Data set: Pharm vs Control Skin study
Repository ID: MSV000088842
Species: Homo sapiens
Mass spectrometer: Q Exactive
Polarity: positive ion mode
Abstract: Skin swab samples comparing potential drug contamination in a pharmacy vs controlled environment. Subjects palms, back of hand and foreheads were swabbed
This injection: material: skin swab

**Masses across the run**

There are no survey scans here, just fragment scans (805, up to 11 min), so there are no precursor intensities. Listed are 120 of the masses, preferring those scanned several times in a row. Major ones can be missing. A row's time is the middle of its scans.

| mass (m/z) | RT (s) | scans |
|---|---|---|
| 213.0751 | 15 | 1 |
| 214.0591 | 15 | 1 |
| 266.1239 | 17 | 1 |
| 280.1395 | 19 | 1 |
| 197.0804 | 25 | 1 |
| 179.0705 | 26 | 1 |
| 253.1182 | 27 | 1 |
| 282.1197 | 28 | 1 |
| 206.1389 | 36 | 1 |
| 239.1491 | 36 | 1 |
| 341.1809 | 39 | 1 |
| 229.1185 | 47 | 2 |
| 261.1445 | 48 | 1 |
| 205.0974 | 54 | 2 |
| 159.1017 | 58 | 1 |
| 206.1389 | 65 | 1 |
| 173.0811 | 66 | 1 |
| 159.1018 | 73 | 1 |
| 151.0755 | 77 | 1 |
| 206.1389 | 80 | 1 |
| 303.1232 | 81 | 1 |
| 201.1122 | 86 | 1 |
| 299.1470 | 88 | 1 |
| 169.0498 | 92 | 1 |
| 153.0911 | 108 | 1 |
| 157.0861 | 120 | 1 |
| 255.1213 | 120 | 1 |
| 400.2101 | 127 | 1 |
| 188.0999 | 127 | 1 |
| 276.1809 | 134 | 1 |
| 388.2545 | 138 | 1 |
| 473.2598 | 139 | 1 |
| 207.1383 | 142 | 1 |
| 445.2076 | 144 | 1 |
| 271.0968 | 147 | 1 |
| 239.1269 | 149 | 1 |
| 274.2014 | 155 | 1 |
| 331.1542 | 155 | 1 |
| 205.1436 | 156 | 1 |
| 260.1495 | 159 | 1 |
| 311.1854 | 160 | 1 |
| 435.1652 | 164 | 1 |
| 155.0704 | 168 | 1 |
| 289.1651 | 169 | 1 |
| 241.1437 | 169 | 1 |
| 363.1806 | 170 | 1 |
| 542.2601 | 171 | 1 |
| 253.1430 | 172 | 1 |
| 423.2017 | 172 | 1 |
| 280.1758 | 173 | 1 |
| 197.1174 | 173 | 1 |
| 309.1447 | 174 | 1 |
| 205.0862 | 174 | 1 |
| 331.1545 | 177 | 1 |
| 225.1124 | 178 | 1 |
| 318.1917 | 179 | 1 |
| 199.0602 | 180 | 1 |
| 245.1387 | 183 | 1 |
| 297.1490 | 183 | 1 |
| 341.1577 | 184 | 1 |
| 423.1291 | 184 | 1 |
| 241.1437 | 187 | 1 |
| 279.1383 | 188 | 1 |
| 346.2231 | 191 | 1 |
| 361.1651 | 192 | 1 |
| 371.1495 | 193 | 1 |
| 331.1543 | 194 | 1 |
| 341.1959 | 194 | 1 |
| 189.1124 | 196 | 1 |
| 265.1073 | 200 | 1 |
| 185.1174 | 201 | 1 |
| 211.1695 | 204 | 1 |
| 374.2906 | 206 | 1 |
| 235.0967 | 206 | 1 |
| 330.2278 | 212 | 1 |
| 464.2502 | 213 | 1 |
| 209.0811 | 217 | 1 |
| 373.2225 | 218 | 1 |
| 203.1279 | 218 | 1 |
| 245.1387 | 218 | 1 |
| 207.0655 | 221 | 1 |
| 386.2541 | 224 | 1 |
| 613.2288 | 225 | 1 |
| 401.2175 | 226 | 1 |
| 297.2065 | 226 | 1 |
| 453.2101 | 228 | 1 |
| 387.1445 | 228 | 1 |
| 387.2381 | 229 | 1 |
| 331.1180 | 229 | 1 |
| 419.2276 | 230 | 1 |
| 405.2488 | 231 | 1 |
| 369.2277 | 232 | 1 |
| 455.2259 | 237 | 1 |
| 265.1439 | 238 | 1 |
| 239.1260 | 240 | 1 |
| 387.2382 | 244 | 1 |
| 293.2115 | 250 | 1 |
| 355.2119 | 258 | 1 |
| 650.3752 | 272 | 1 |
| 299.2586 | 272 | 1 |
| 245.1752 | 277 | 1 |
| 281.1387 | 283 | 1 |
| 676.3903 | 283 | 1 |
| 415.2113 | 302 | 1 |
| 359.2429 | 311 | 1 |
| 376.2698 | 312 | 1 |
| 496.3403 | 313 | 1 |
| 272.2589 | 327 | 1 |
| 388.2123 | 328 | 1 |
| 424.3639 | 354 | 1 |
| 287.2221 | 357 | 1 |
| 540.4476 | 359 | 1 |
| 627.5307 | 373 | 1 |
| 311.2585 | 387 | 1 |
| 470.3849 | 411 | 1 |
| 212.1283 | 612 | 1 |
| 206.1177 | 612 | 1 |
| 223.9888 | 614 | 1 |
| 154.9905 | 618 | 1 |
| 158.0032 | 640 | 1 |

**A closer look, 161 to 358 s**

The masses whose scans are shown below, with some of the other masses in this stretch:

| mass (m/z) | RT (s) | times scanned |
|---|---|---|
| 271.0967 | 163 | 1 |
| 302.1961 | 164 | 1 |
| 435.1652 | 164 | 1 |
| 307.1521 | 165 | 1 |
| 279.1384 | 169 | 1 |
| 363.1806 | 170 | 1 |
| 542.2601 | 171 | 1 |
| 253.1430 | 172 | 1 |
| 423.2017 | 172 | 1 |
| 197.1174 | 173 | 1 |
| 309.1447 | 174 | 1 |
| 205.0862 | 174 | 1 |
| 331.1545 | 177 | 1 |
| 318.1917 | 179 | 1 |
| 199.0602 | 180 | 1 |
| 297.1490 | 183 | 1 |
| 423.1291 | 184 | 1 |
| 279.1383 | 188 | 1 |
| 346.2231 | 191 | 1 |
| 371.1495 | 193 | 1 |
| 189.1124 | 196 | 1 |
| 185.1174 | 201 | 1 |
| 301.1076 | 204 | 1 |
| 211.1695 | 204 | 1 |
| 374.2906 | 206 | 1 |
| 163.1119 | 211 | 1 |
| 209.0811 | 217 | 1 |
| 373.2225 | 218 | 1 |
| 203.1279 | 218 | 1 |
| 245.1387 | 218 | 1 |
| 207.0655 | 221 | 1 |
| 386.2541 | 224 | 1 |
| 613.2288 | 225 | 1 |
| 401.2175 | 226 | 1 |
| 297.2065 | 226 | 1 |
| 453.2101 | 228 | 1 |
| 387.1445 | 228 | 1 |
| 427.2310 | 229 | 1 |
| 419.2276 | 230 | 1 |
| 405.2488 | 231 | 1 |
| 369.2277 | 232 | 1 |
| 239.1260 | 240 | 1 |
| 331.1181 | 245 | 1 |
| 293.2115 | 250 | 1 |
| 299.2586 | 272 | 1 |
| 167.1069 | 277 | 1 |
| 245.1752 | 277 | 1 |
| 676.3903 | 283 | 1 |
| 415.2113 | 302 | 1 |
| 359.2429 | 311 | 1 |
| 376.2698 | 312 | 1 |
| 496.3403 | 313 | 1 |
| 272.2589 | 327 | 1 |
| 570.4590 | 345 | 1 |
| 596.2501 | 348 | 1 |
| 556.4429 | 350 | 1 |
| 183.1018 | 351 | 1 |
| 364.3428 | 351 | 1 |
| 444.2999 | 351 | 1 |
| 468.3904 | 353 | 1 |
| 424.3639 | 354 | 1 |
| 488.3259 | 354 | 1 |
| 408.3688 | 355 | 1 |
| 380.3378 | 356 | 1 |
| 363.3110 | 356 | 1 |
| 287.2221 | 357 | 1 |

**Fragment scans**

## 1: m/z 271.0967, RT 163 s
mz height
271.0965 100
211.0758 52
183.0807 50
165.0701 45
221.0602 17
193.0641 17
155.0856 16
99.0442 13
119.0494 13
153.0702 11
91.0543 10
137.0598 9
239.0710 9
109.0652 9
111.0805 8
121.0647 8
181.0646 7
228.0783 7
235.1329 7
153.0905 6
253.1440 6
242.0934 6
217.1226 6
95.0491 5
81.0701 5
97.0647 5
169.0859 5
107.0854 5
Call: Peaks explained: 211.0758 C14H11O2+, 183.0807 C13H11O+, 165.0701 C13H9+. Tentatively COc1cc(C=Cc2ccc(O)c(C=O)c2)ccc1O or a related isomer (C16H14O4, [M+H]+). Confidence 0.50. Class: Stilbenes.
Structure candidates for C16H14O4 [M+H]+, most likely first: 12% COc1cc(C=Cc2ccc(O)c(C=O)c2)ccc1O; 5% COc1cc(C=Cc2ccc(O)cc2)cc(C=O)c1O (in silico); 83% none of these

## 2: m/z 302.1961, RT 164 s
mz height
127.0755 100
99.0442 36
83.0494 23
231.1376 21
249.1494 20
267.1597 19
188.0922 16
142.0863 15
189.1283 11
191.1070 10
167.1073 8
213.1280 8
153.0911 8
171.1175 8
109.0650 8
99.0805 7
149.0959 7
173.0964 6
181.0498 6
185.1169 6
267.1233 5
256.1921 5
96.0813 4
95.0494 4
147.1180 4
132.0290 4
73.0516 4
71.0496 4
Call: Assigned product ions: 267.1597 C15H23O4+, 249.1494 C15H21O3+, 231.1376 C15H19O2+, 127.0755 C7H11O2+, 99.0442 C5H7O2+, 83.0494 C5H7O+. C15H28NO5+; most likely C15H27NO5 as [M+H]+. No structure assigned. Confidence 0.86. Class: Carboxylic acids and derivatives.

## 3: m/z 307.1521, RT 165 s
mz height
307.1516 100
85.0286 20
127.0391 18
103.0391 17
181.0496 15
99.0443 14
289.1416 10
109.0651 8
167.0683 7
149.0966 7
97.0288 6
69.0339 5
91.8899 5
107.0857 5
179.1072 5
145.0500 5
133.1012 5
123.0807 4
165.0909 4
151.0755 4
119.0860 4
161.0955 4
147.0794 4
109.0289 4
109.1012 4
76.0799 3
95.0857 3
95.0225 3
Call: C15H24NaO5+; most likely C15H24O5 as [M+Na]+. No structure assigned. Confidence 0.89.

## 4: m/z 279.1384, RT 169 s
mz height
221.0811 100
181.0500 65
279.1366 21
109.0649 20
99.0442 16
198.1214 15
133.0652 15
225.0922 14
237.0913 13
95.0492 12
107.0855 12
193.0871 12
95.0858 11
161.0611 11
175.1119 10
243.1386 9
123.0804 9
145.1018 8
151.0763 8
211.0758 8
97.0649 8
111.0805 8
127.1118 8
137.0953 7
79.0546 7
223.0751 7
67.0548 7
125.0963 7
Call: Assigned product ions: 109.0649 C7H9O+, 99.0442 C5H7O2+. Tentative composition C19H19O2+.

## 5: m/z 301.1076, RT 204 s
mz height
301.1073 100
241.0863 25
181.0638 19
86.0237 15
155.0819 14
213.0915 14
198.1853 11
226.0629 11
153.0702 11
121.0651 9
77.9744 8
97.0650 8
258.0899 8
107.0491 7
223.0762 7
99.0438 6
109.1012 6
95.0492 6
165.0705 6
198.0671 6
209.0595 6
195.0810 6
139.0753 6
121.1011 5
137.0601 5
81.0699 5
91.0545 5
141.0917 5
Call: Fragment formulas: 241.0863 C15H13O3+, 213.0915 C14H13O2+, 153.0702 C12H9+, 121.0651 C8H9O+, 107.0491 C7H7O+, 97.0650 C6H9O+. C17H17O5+; most likely C17H16O5 as [M+H]+. No structure assigned. Confidence 0.80.
Structure candidates for C17H16O5 [M+H]+, most likely first: 14% COc1cc(C=Cc2cc(C=O)c(O)c(OC)c2)ccc1O; 3% COc1cc(C=Cc2cc(C=O)cc(OC)c2O)ccc1O (in silico); 83% none of these

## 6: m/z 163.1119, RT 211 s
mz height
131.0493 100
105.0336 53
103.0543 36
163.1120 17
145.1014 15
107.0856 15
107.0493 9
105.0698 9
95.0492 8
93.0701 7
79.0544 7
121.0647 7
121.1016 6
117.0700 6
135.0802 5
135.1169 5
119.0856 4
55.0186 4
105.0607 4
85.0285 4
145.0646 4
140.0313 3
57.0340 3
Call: Fragment formulas: 145.1014 C11H13+, 105.0336 C7H5O+, 103.0543 C8H7+. Composition C11H15O+; not identified further. Confidence 1.00.
Structure candidates for C11H16O2 [M+H-H2O]+, most likely first: 4% Dihydroactinidiolide, CC1(C)CCCC2(C)OC(=O)C=C12; 4% 3-hydroxy-3,7-dimethyl-2,3a,4,7a-tetrahydro-1H-inden-5-one, CC1=CC(=O)CC2C1CCC2(C)O; 3% CCC(O)C=CC=CC=CC(C)=O (in silico); 89% none of these

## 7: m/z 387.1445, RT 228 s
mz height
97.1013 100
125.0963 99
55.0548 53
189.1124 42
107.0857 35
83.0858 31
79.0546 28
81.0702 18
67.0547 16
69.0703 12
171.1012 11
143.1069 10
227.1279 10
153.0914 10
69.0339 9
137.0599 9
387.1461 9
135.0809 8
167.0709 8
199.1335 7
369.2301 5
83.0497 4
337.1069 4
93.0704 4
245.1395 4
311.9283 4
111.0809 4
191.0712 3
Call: Tentative composition C21H23O7+. A better scan would help confirm this. Confidence 0.78.

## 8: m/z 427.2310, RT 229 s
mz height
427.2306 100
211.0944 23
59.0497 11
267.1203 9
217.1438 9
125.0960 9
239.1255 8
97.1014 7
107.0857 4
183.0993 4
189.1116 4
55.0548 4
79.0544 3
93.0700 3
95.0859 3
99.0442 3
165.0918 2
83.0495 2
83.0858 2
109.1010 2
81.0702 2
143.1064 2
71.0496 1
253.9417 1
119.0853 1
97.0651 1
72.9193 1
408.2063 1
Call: Peaks explained: 211.0944 C9H16NaO4+, 59.0497 C3H7O+. Tentative composition C20H36NaO8+.

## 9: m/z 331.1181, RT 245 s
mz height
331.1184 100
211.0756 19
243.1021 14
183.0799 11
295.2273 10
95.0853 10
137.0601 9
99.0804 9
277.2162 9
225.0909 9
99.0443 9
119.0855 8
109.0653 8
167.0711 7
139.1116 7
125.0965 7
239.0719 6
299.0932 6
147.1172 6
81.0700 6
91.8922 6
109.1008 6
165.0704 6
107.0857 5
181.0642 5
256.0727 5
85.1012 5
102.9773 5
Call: Assigned product ions: 243.1021 C15H15O3+, 211.0756 C14H11O2+, 183.0799 C13H11O+, 95.0853 C7H11+. Tentative composition C18H19O6+. Confidence 0.83.

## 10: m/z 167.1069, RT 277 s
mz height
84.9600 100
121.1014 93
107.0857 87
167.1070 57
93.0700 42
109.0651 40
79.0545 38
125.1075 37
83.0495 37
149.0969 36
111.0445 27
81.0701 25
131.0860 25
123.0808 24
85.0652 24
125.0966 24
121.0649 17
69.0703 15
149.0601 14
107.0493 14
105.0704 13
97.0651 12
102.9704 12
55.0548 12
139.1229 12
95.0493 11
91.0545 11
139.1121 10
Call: Peaks explained: 121.1014 C9H13+, 107.0857 C8H11+, 93.0700 C7H9+. Composition C10H15O2+; not identified further. Confidence 1.00.

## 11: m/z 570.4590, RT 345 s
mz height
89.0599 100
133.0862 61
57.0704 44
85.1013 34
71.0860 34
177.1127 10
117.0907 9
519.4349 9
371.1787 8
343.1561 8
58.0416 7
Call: Assigned ions: 133.0862 C6H13O3+, 89.0599 C4H9O2+. Tentatively CCCCCCCCCCCCCOCCOCCOCCOCCOCCOCCOCCOCCO or a related isomer (C29H60O9, [M+NH4]+). Confidence 0.54. Class: Organooxygen compounds.

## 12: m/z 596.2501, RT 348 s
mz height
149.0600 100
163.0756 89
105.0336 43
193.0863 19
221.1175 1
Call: Assigned ions: 193.0863 C11H13O3+, 163.0756 C10H11O2+, 149.0600 C9H9O2+, 105.0336 C7H5O+. C32H38NO10+; most likely C32H34O10 as [M+NH4]+. No structure assigned. Confidence 0.89.

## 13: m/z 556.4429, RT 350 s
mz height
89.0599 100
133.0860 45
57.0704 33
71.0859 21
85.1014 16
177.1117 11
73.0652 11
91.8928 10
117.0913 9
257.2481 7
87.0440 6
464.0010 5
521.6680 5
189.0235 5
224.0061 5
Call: Fragments: 133.0860 C6H13O3+, 89.0599 C4H9O2+, 71.0859 C5H11+, 57.0704 C4H9+. Likely Octaethylene glycol monododecyl ether, CCCCCCCCCCCCOCCOCCOCCOCCOCCOCCOCCOCCO or a close isomer (C28H58O9, [M+NH4]+). Confidence 0.74. Class: Organooxygen compounds.

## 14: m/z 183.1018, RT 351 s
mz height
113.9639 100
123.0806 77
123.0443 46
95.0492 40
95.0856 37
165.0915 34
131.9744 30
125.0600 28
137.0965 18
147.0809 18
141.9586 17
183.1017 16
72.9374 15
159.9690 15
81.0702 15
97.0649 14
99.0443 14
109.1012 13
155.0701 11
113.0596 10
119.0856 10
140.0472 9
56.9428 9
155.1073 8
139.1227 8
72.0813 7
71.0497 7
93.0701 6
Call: Fragment formulas: 123.0806 C8H11O+, 123.0443 C7H7O2+. C10H15O3+; most likely C10H14O3 as [M+H]+. No structure assigned. Confidence 0.81.

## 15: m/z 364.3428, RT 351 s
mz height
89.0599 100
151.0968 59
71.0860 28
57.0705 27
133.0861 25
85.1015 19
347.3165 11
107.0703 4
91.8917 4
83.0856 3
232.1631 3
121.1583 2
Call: Peaks explained: 151.0968 C6H15O4+, 85.1015 C6H13+, 71.0860 C5H11+, 57.0705 C4H9+. Tentatively 2-[2-(2-tetradecoxyethoxy)ethoxy]ethanol, CCCCCCCCCCCCCCOCCOCCOCCO or a related isomer (C20H42O4, [M+NH4]+). Confidence 0.52.
Structure candidates for C20H42O4 [M+NH4]+, most likely first: 41% 2-[2-(2-tetradecoxyethoxy)ethoxy]ethanol, CCCCCCCCCCCCCCOCCOCCOCCO; 59% none of these

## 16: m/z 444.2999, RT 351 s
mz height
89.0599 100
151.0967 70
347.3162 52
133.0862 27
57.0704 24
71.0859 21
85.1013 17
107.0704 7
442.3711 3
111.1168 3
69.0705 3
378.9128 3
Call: Fragment formulas: 347.3162 C20H43O4+, 151.0967 C6H15O4+, 89.0599 C4H9O2+. Likely 2-[2-(2-tetradecoxyethoxy)ethoxy]ethyl hydrogen sulfate, CCCCCCCCCCCCCCOCCOCCOCCOS(=O)(=O)O or a close isomer (C20H42O7S, [M+NH4]+). Confidence 0.70. Class: Organic sulfuric acids and derivatives.

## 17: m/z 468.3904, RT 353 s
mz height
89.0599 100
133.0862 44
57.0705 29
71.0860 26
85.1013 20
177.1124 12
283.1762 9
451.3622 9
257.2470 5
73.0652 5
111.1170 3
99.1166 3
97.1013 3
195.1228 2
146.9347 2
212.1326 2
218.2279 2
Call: Tentatively Hexaethylene glycol monododecyl ether, CCCCCCCCCCCCOCCOCCOCCOCCOCCOCCO or a related isomer (C24H50O7, [M+NH4]+). Confidence 0.57.

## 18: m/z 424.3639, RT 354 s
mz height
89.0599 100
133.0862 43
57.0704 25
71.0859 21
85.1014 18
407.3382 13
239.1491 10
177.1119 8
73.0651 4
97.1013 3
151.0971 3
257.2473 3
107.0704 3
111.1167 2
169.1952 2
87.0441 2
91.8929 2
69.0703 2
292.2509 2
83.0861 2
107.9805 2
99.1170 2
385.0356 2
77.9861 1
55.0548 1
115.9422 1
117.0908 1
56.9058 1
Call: Assigned ions: 71.0859 C5H11+, 57.0704 C4H9+. Tentatively Laureth-5, CCCCCCCCCCCCOCCOCCOCCOCCOCCO or a related isomer (C22H46O6, [M+NH4]+). Confidence 0.69. Class: Organooxygen compounds.

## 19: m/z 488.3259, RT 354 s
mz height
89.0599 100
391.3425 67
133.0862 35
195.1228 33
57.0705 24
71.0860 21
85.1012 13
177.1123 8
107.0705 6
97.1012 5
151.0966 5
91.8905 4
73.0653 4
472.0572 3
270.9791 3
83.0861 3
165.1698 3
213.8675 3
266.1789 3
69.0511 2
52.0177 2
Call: Assigned product ions: 391.3425 C22H47O5+, 89.0599 C4H9O2+. Likely CCCCCCCCCCCCCCOCCOCCOCCOCCOS(=O)(=O)O or a close isomer (C22H46O8S, [M+NH4]+). Confidence 0.73. Class: Organic sulfuric acids and derivatives.

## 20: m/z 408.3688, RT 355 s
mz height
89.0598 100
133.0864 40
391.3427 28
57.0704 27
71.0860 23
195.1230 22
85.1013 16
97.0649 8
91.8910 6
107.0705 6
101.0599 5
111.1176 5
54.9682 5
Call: Tentatively 2-[2-[2-(2-tetradecoxyethoxy)ethoxy]ethoxy]ethanol, CCCCCCCCCCCCCCOCCOCCOCCOCCO or a related isomer (C22H46O5, [M+NH4]+). Confidence 0.68. Class: Organooxygen compounds.

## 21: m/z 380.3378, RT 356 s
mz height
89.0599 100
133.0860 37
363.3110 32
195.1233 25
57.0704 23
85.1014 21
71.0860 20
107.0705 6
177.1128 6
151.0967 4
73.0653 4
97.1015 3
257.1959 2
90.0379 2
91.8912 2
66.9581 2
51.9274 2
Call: Peaks explained: 363.3110 C20H43O5+, 195.1233 C8H19O5+. Likely 3,6,9,12-Tetraoxatetracosan-1-ol, CCCCCCCCCCCCOCCOCCOCCOCCO or a close isomer (C20H42O5, [M+NH4]+). Confidence 0.80. Class: Organooxygen compounds.

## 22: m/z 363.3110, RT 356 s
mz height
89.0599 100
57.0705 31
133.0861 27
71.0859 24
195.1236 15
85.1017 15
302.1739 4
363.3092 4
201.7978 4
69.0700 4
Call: Elutes with scan 21, and together they fit one molecule, C20H42O5, as [M+NH4]+ there and [M+H]+ here. Assigned product ions: 195.1236 C8H19O5+, 85.1017 C6H13+, 71.0859 C5H11+, 57.0705 C4H9+. Likely 3,6,9,12-Tetraoxatetracosan-1-ol, CCCCCCCCCCCCOCCOCCOCCOCCO or a close isomer (C20H42O5, [M+H]+). Confidence 0.90.

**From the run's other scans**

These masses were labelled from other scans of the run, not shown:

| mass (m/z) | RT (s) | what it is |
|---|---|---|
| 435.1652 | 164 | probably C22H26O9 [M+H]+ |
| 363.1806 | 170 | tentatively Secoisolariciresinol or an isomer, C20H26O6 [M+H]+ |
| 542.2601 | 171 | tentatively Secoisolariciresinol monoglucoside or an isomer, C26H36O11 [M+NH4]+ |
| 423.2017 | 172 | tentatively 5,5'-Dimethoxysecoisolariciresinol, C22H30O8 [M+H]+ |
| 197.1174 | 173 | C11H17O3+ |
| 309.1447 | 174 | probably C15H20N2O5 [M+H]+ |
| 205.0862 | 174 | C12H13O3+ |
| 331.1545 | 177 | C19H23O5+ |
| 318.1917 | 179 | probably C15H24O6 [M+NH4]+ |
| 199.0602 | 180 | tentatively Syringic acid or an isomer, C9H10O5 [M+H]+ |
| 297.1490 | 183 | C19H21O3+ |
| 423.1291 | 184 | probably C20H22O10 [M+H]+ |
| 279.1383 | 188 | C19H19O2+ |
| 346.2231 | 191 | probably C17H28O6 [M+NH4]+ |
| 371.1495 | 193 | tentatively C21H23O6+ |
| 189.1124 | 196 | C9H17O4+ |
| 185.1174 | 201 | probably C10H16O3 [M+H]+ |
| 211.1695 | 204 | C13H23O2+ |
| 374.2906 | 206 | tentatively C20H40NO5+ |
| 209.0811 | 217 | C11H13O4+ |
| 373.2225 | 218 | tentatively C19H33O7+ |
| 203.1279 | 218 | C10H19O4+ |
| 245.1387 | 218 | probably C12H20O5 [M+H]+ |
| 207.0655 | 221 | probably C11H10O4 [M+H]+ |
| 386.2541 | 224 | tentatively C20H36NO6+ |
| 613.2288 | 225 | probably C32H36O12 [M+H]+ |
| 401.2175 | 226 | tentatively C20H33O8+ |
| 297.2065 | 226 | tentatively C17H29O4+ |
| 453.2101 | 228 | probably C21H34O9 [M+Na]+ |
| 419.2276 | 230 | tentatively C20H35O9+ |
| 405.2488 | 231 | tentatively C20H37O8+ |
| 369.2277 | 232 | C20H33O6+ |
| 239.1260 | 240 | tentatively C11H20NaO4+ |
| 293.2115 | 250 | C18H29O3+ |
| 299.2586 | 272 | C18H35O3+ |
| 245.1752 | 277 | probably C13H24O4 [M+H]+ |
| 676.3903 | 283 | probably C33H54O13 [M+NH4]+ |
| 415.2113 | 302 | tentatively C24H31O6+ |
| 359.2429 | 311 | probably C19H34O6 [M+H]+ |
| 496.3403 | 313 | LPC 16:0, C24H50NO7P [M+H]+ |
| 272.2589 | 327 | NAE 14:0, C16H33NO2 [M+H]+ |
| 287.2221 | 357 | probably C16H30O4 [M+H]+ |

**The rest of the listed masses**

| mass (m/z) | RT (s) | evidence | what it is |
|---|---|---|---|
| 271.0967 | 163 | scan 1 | tentatively COc1cc(C=Cc2ccc(O)c(C=O)c2)ccc1O or an isomer, C16H14O4 [M+H]+ |
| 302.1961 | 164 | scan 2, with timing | probably [M+NH4]+ of the molecule that gives 307.1521 (C15H24O5) |
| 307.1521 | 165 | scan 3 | probably C15H24O5 [M+Na]+ |
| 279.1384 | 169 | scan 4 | tentatively C19H19O2+ |
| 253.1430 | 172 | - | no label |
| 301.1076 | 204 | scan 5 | probably C17H16O5 [M+H]+ |
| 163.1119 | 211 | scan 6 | C11H15O+ |
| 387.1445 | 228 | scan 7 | tentatively C21H23O7+ |
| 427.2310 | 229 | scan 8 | tentatively C20H36NaO8+ |
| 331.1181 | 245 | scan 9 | tentatively C18H19O6+ |
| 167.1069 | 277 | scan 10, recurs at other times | C10H15O2+ (perhaps background, or a peak's tail) |
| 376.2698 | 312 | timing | probably [M+NH4]+ of the molecule that gives 359.2429 (C19H34O6) |
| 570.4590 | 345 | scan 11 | tentatively CCCCCCCCCCCCCOCCOCCOCCOCCOCCOCCOCCOCCO or an isomer, C29H60O9 [M+NH4]+, usually a lab contaminant |
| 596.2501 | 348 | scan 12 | probably C32H34O10 [M+NH4]+ |
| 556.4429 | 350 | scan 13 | likely Octaethylene glycol monododecyl ether or an isomer, C28H58O9 [M+NH4]+, usually a lab contaminant |
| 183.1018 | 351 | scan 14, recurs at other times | probably C10H14O3 [M+H]+ (perhaps background, or a peak's tail) |
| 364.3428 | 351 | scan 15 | tentatively 2-[2-(2-tetradecoxyethoxy)ethoxy]ethanol or an isomer, C20H42O4 [M+NH4]+, usually a lab contaminant |
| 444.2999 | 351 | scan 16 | likely 2-[2-(2-tetradecoxyethoxy)ethoxy]ethyl hydrogen sulfate or an isomer, C20H42O7S [M+NH4]+, usually a lab contaminant |
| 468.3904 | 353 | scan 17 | tentatively Hexaethylene glycol monododecyl ether or an isomer, C24H50O7 [M+NH4]+, usually a lab contaminant |
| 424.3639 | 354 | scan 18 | tentatively Laureth-5 or an isomer, C22H46O6 [M+NH4]+, usually a lab contaminant |
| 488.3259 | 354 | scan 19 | likely CCCCCCCCCCCCCCOCCOCCOCCOCCOS(=O)(=O)O or an isomer, C22H46O8S [M+NH4]+, usually a lab contaminant |
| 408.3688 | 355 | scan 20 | tentatively 2-[2-[2-(2-tetradecoxyethoxy)ethoxy]ethoxy]ethanol or an isomer, C22H46O5 [M+NH4]+, usually a lab contaminant |
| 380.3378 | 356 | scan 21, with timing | probably [M+NH4]+ of the molecule that gives 363.3110 (likely 3,6,9,12-Tetraoxatetracosan-1-ol or an isomer), usually a lab contaminant |
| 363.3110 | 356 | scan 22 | likely 3,6,9,12-Tetraoxatetracosan-1-ol or an isomer, C20H42O5 [M+H]+, usually a lab contaminant |

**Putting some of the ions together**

- At 165 s, 2 masses probably come from one molecule, C15H24O5: 307.1521 [M+Na]+ and 302.1961 [M+NH4]+.
- At 311 s, 2 masses probably come from one molecule, C19H34O6: 359.2429 [M+H]+ and 376.2698 [M+NH4]+.
- At 356 s, 2 masses probably come from one molecule, likely 3,6,9,12-Tetraoxatetracosan-1-ol or an isomer (C20H42O5), usually a lab contaminant: 363.3110 [M+H]+ and 380.3378 [M+NH4]+.